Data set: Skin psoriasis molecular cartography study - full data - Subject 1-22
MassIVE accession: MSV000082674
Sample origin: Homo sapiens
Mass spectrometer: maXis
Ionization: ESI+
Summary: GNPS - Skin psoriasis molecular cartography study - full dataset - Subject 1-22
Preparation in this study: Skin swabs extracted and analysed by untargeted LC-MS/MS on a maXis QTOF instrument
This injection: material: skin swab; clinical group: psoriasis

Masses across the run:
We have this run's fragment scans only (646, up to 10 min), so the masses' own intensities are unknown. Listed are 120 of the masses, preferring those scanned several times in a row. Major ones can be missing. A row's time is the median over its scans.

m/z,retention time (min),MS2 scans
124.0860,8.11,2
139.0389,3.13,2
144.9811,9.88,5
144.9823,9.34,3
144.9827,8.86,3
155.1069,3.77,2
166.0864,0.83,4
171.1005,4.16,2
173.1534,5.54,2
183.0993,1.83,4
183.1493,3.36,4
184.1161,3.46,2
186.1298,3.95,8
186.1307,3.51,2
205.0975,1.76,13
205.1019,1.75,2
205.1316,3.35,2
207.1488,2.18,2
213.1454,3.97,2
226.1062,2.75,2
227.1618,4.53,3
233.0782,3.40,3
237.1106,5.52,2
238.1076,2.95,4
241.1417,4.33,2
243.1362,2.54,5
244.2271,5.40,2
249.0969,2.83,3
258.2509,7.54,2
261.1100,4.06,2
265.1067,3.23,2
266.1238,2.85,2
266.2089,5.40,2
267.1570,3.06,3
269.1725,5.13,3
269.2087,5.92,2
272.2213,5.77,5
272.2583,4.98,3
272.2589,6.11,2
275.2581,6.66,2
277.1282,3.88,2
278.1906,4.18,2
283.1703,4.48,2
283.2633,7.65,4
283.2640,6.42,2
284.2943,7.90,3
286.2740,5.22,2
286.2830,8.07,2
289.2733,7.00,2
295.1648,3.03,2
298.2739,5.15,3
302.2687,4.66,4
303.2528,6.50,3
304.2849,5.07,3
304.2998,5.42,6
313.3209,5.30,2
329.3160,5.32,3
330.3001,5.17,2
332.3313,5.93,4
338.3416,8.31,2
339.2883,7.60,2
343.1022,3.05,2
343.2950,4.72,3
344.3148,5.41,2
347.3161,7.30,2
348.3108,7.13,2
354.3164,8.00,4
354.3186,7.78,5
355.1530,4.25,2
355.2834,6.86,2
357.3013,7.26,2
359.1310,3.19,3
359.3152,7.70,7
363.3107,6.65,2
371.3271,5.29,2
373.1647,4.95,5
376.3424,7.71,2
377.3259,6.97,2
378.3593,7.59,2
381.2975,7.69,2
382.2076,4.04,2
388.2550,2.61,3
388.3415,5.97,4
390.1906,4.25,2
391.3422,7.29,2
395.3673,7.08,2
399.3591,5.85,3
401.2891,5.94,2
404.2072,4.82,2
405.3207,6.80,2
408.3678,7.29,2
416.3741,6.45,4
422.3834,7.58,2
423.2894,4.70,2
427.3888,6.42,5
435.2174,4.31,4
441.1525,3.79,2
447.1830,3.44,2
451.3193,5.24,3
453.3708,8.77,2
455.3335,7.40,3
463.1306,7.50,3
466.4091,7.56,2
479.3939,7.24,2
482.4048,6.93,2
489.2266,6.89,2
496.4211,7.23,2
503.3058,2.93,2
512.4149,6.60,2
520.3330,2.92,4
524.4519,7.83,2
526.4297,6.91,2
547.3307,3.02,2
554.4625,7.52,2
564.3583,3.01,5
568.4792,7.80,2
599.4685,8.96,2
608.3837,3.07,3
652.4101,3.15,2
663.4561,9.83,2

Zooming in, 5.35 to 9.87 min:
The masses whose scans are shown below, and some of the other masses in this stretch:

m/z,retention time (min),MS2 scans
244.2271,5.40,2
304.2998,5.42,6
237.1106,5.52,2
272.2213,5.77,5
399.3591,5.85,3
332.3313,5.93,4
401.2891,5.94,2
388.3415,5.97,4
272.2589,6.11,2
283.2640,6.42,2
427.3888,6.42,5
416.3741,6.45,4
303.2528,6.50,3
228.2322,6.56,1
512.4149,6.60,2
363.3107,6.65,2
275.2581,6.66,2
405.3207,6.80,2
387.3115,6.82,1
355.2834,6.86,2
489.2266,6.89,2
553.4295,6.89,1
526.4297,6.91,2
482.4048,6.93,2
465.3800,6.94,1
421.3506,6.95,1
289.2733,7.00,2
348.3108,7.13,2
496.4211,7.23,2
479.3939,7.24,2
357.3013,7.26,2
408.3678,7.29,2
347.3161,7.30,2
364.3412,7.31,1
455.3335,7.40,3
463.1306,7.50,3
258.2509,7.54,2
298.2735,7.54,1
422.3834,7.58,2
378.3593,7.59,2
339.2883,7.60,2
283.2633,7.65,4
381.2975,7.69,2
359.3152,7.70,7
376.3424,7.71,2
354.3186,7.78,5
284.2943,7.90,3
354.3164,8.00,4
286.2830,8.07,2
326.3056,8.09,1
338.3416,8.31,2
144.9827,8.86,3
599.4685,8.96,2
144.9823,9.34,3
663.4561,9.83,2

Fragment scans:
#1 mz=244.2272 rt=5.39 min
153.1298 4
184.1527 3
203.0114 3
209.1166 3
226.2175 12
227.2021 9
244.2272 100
Composition C14H30NO2+; not identified further.
Structure candidates for C14H29NO2 [M+H]+, most likely first: N-decyl-3-hydroxybutanamide, CCCCCCCCCCNC(=O)CC(C)O: 0.20 | N-lauroylethanolamine, CCCCCCCCCCCC(=O)NCCO: 0.14 | other: 0.66
Peak assignments: 244.2272 C14H30NO2+ precursor | 227.2021 C14H27O2+ (NH3 lost) | 226.2175 C14H28NO+ (H2O lost)

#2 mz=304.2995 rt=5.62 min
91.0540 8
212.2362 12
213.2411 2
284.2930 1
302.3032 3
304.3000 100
Composition C21H38N+; not identified further. Class: Benzene and substituted derivatives.
Peak assignments: 304.3000 C21H38N+ precursor | 212.2362 C14H30N+ (C7H8 lost) | 91.0540 C7H7+

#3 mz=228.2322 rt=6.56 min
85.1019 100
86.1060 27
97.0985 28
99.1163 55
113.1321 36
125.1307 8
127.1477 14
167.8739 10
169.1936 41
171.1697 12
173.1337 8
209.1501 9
Composition C14H30NO+; not identified further.
Peak assignments: 169.1936 C12H25+ (C2H5NO lost) | 127.1477 C9H19+ | 113.1321 C8H17+ | 99.1163 C7H15+ | 85.1019 C6H13+

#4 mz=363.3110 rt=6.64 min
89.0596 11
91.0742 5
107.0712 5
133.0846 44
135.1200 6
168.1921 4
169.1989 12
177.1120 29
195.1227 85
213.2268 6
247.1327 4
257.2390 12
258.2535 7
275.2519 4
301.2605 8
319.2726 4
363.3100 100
Ion C20H43O5+, likely [M+H]+ of C20H42O5; structure open. Class: Organooxygen compounds.
Structure candidates for C20H42O5 [M+H]+, most likely first: 3,6,9,12-Tetraoxatetracosan-1-ol, CCCCCCCCCCCCOCCOCCOCCOCCO: 0.44 | 2-[2-[2-(2-dodecan-2-yloxyethoxy)ethoxy]ethoxy]ethanol, CCCCCCCCCCC(C)OCCOCCOCCOCCO: 0.07 | other: 0.49
Peak assignments: 363.3100 C20H43O5+ precursor | 195.1227 C8H19O5+ | 107.0712 C4H11O3+ | 91.0742 C4H11O2+

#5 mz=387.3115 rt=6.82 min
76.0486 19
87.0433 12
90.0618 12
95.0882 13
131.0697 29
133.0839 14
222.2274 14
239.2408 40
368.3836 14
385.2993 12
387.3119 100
Best ion formula, uncertain: C22H43O5+. This scan alone may not settle the call.

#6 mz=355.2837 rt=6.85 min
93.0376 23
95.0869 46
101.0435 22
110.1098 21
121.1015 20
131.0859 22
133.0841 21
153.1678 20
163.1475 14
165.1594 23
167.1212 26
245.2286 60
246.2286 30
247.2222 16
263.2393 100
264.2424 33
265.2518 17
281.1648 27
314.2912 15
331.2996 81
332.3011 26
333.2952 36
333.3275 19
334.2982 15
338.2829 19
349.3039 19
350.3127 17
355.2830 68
Composition C21H39O4+; not identified further. This scan alone may not settle the call.

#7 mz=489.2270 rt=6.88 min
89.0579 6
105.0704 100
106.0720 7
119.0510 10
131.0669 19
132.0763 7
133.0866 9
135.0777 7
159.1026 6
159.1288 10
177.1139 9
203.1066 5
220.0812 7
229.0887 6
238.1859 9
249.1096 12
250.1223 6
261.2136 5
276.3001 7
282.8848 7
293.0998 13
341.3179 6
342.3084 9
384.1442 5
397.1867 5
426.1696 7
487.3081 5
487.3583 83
Best ion formula, uncertain: C30H33O6+. This ion alone may not settle the call.
Peak assignments: 293.0998 C15H17O6+ | 203.1066 C13H15O2+ | 159.1026 C8H15O3+ | 105.0704 C8H9+

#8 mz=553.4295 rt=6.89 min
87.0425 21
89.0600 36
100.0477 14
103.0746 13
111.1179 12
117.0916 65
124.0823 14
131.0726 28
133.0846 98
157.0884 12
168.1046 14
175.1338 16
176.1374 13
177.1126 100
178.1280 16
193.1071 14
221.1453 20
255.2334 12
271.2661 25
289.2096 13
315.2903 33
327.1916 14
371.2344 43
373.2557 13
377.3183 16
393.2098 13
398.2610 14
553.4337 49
Best ion formula, uncertain: C29H61O9+. This scan alone may not settle the call.
Peak assignments: 553.4337 C29H61O9+ precursor | 315.2903 C19H39O3+ | 255.2334 C16H31O2+ | 193.1071 C8H17O5+ | 177.1126 C8H17O4+ | 175.1338 C9H19O3+ | 133.0846 C6H13O3+ | 117.0916 C6H13O2+ | 111.1179 C8H15+ | 103.0746 C5H11O2+ | 89.0600 C4H9O2+

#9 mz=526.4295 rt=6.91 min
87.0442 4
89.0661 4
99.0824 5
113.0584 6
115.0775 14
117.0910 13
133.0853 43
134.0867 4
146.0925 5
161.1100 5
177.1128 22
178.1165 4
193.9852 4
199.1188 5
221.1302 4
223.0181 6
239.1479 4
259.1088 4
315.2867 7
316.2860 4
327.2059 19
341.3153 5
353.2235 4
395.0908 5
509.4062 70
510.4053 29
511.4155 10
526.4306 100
Ion C27H60NO8+, likely [M+NH4]+ of C27H56O8; structure open. Class: Organooxygen compounds. This scan alone may not settle the call.
Structure candidates for C27H56O8 [M+NH4]+, most likely first: CCCCCCCCCCCCCOCCOCCOCCOCCOCCOCCOCCO: 0.18 | CC(C)CCCCCCCCCCOCCOCCOCCOCCOCCOCCOCCO: 0.13 | other: 0.69
Peak assignments: 526.4306 C27H60NO8+ precursor | 509.4062 C27H57O8+ (NH3 lost) | 239.1479 C10H23O6+ | 117.0910 C6H13O2+ | 113.0584 C6H9O2+ | 87.0442 C4H7O2+

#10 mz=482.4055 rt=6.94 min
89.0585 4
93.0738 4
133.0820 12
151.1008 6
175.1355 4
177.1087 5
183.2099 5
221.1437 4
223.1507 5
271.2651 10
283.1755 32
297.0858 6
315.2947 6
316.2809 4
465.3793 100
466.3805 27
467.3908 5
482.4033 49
Best ion formula, uncertain: C25H56NO7+. This ion alone may not settle the call.
Peak assignments: 482.4033 C25H56NO7+ precursor | 465.3793 C25H53O7+ (NH3 lost) | 283.1755 C12H27O7+ | 183.2099 C13H27+

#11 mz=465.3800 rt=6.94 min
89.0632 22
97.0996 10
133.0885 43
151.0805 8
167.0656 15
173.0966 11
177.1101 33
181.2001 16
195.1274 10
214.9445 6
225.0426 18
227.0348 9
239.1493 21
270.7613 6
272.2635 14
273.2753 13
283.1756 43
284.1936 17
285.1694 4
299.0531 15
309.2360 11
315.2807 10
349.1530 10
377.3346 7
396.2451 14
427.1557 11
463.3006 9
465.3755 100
Best ion formula, uncertain: C25H53O7+. This scan alone may not settle the call. Much of the strong signal is not assigned to this ion.

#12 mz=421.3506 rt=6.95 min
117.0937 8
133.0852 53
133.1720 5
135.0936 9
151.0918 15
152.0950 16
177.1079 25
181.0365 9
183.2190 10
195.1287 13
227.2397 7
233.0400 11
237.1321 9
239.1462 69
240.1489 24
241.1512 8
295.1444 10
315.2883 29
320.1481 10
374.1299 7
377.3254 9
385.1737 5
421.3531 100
Best ion formula, uncertain: C23H49O6+. This scan alone may not settle the call. Much of the strong signal is not assigned to this ion.

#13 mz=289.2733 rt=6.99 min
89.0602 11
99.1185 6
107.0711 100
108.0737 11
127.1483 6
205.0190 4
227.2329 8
Ion C17H37O3+, likely [M+H]+ of C17H36O3; structure open.
Structure candidates for C17H36O3 [M+H]+, most likely first: 2-(2-tridecoxyethoxy)ethanol, CCCCCCCCCCCCCOCCOCCO: 0.39 | 2-[2-(11-methyldodecoxy)ethoxy]ethanol, CC(C)CCCCCCCCCCOCCOCCO: 0.04 | other: 0.57
Peak assignments: 127.1483 C9H19+ | 107.0711 C4H11O3+

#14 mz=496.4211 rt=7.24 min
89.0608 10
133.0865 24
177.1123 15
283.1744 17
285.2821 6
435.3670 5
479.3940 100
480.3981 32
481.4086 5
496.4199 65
Tentatively 3,6,9,12,15,18-Hexaoxadotriacontan-1-ol, CCCCCCCCCCCCCCOCCOCCOCCOCCOCCOCCO or a related isomer (C26H54O7, [M+NH4]+). Class: Organooxygen compounds.
Peak assignments: 496.4199 C26H58NO7+ precursor | 479.3940 C26H55O7+ (NH3 lost) | 435.3670 C24H51O6+ (C2H7NO lost) | 283.1744 C12H27O7+

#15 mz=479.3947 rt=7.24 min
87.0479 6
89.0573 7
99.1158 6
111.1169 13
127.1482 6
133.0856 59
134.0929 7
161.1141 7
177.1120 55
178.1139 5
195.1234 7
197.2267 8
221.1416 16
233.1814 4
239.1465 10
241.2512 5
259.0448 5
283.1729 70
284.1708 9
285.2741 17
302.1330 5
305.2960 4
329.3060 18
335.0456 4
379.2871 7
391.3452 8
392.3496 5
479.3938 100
Elutes with scan 14, and the two masses fit one molecule, C26H54O7, as [M+NH4]+ there and [M+H]+ here. The ion is then C26H55O7+.
Structure candidates for C26H54O7 [M+H]+, most likely first: 3,6,9,12,15,18-Hexaoxadotriacontan-1-ol, CCCCCCCCCCCCCCOCCOCCOCCOCCOCCOCCO: 0.44 | CCCCCCC(C)CCCCCCOCCOCCOCCOCCOCCOCCO (in silico): 0.03 | other: 0.53
Peak assignments: 479.3938 C26H55O7+ precursor | 329.3060 C20H41O3+ | 283.1729 C12H27O7+ | 241.2512 C16H33O+ | 197.2267 C14H29+ | 195.1234 C8H19O5+ | 127.1482 C9H19+ | 111.1169 C8H15+ | 99.1158 C7H15+

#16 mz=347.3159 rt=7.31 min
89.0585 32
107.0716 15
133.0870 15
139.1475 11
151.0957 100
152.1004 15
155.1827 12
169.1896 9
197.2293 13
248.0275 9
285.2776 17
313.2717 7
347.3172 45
Tentatively 2-[2-(2-tetradecoxyethoxy)ethoxy]ethanol, CCCCCCCCCCCCCCOCCOCCOCCO or a related isomer (C20H42O4, [M+H]+). Class: Organooxygen compounds.
Peak assignments: 347.3172 C20H43O4+ precursor | 313.2717 C19H37O3+ | 285.2776 C18H37O2+ (C2H6O2 lost) | 151.0957 C6H15O4+ | 139.1475 C10H19+

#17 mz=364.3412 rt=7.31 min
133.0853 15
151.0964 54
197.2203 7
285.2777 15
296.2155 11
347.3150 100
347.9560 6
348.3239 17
Appears at about the same time as scan 16, and the two masses fit one molecule, C20H42O4, as [M+H]+ there and [M+NH4]+ here. So this ion is probably C20H46NO4+.
Structure candidates for C20H42O4 [M+NH4]+, most likely first: 2-[2-(2-tetradecoxyethoxy)ethoxy]ethanol, CCCCCCCCCCCCCCOCCOCCOCCO: 0.47 | other: 0.53
Peak assignments: 347.3150 C20H43O4+ (NH3 lost) | 285.2777 C18H37O2+ | 151.0964 C6H15O4+

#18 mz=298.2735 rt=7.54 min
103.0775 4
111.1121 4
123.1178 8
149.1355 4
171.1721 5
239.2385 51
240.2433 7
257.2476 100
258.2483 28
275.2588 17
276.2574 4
Composition C18H36NO2+; not identified further.
Peak assignments: 257.2476 C16H33O2+ (C2H3N lost) | 239.2385 C16H31O+ (C2H5NO lost) | 123.1178 C9H15+

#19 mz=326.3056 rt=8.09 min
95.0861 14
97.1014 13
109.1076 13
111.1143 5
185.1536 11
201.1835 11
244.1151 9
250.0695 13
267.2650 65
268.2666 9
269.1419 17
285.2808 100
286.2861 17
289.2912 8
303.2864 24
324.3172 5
Composition C20H40NO2+; not identified further.
Peak assignments: 285.2808 C18H37O2+ (C2H3N lost) | 201.1835 C12H25O2+ | 185.1536 C11H21O2+ | 97.1014 C7H13+ | 95.0861 C7H11+

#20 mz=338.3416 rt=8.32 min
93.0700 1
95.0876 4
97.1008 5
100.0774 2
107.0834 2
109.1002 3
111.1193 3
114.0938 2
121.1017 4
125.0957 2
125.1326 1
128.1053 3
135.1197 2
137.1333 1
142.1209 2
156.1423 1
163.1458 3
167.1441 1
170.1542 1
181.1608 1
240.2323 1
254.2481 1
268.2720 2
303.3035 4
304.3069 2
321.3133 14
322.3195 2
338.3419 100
Composition C22H44NO+; not identified further.
Peak assignments: 338.3419 C22H44NO+ precursor | 321.3133 C22H41O+ (NH3 lost) | 303.3035 C22H39+ (H2O + NH3 lost) | 254.2481 C16H32NO+ (C6H12 lost) | 240.2323 C15H30NO+ (C7H14 lost) | 170.1542 C10H20NO+ | 167.1441 C11H19O+ | 137.1333 C10H17+ | 125.1326 C9H17+ | 125.0957 C8H13O+ | 121.1017 C9H13+ | 109.1002 C8H13+ | 97.1008 C7H13+ | 93.0700 C7H9+

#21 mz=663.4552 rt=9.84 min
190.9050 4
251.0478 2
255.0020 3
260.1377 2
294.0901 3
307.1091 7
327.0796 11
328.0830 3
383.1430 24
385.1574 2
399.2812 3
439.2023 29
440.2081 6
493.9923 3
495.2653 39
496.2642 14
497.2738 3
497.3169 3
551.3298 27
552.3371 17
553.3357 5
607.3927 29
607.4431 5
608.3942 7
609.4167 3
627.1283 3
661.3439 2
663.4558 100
Tentative: Tris(2,4-di-tert-butylphenyl)phosphate (C42H63O4P, [M+H]+), CC(C)(C)c1ccc(OP(=O)(Oc2ccc(C(C)(C)C)cc2C(C)(C)C)Oc2ccc(C(C)(C)C)cc2C(C)(C)C)c(C(C)(C)C)c1, or a close isomer. (Organic acids and derivatives / Organic phosphoric acids and derivatives).
Peak assignments: 663.4558 C42H64O4P+ precursor | 607.3927 C38H56O4P+ (C4H8 lost) | 552.3371 C34H49O4P+• | 551.3298 C34H48O4P+ | 495.2653 C30H40O4P+ | 439.2023 C26H32O4P+ | 383.1430 C22H24O4P+

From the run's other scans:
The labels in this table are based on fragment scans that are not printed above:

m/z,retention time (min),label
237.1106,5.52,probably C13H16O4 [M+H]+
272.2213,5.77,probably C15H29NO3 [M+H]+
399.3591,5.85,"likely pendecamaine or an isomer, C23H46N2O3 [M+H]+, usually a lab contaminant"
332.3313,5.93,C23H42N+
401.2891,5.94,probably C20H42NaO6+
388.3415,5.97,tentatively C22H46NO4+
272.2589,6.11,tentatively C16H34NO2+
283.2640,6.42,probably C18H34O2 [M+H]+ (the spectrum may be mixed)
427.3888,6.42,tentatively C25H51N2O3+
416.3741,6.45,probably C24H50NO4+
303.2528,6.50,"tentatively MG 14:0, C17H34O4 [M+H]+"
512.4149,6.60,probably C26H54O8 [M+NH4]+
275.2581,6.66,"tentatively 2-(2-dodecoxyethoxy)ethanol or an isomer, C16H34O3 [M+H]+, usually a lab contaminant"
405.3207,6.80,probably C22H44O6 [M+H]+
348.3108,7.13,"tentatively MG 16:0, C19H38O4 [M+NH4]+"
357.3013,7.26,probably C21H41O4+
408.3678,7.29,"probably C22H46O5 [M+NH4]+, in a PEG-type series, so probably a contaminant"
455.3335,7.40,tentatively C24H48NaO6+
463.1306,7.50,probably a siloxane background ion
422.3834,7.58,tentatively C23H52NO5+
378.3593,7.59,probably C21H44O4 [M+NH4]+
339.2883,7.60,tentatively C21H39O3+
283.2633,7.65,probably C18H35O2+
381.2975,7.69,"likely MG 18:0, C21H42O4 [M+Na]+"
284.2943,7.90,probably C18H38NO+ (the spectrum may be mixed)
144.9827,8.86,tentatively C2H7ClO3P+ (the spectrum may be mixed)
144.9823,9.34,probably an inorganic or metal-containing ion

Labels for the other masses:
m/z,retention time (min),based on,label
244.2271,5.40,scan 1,C14H30NO2+
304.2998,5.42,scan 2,C21H38N+
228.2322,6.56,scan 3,C14H30NO+
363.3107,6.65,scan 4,probably C20H42O5 [M+H]+
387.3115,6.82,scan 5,tentatively C22H43O5+
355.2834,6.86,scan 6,probably C21H39O4+
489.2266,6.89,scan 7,tentatively C30H33O6+
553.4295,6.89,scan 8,tentatively C29H61O9+
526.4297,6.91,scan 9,probably C27H56O8 [M+NH4]+
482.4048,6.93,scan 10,tentatively C25H56NO7+
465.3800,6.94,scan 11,"tentatively C25H53O7+ (the spectrum may be mixed), in a PEG-type series, so probably a contaminant"
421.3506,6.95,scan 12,"tentatively C23H49O6+ (the spectrum may be mixed), in a PEG-type series, so probably a contaminant"
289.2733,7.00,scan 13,"probably C17H36O3 [M+H]+, in a PEG-type series, so probably a contaminant"
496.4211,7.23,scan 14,"tentatively 3,6,9,12,15,18-Hexaoxadotriacontan-1-ol or an isomer, C26H54O7 [M+NH4]+, usually a lab contaminant"
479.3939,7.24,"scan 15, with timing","probably [M+H]+ of the molecule that gives 496.4211 (tentatively 3,6,9,12,15,18-Hexaoxadotriacontan-1-ol or an isomer), usually a lab contaminant"
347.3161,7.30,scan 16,"tentatively 2-[2-(2-tetradecoxyethoxy)ethoxy]ethanol or an isomer, C20H42O4 [M+H]+, usually a lab contaminant"
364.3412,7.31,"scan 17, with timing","probably [M+NH4]+ of the molecule that gives 347.3161 (tentatively 2-[2-(2-tetradecoxyethoxy)ethoxy]ethanol or an isomer), usually a lab contaminant"
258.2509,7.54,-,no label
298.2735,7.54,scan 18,C18H36NO2+
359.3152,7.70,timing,probably [M+H]+ of the molecule that gives 381.2975 (likely MG 18:0)
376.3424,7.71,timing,probably [M+NH4]+ of the molecule that gives 381.2975 (likely MG 18:0)
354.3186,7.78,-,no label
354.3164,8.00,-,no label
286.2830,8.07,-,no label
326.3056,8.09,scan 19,C20H40NO2+
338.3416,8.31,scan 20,C22H44NO+
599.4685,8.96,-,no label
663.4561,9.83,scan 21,"tentatively Tris(2,4-di-tert-butylphenyl)phosphate or an isomer, C42H63O4P [M+H]+, usually a lab contaminant"

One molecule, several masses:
- At 7.23 min, 2 masses probably come from one molecule, tentatively 3,6,9,12,15,18-Hexaoxadotriacontan-1-ol or an isomer (C26H54O7), usually a lab contaminant: 496.4211 [M+NH4]+ and 479.3939 [M+H]+.
- At 7.30 min, 2 masses probably come from one molecule, tentatively 2-[2-(2-tetradecoxyethoxy)ethoxy]ethanol or an isomer (C20H42O4), usually a lab contaminant: 347.3161 [M+H]+ and 364.3412 [M+NH4]+.
- At 7.69 min, 3 masses probably come from one molecule, likely MG 18:0 (C21H42O4): 381.2975 [M+Na]+, 359.3152 [M+H]+ and 376.3424 [M+NH4]+.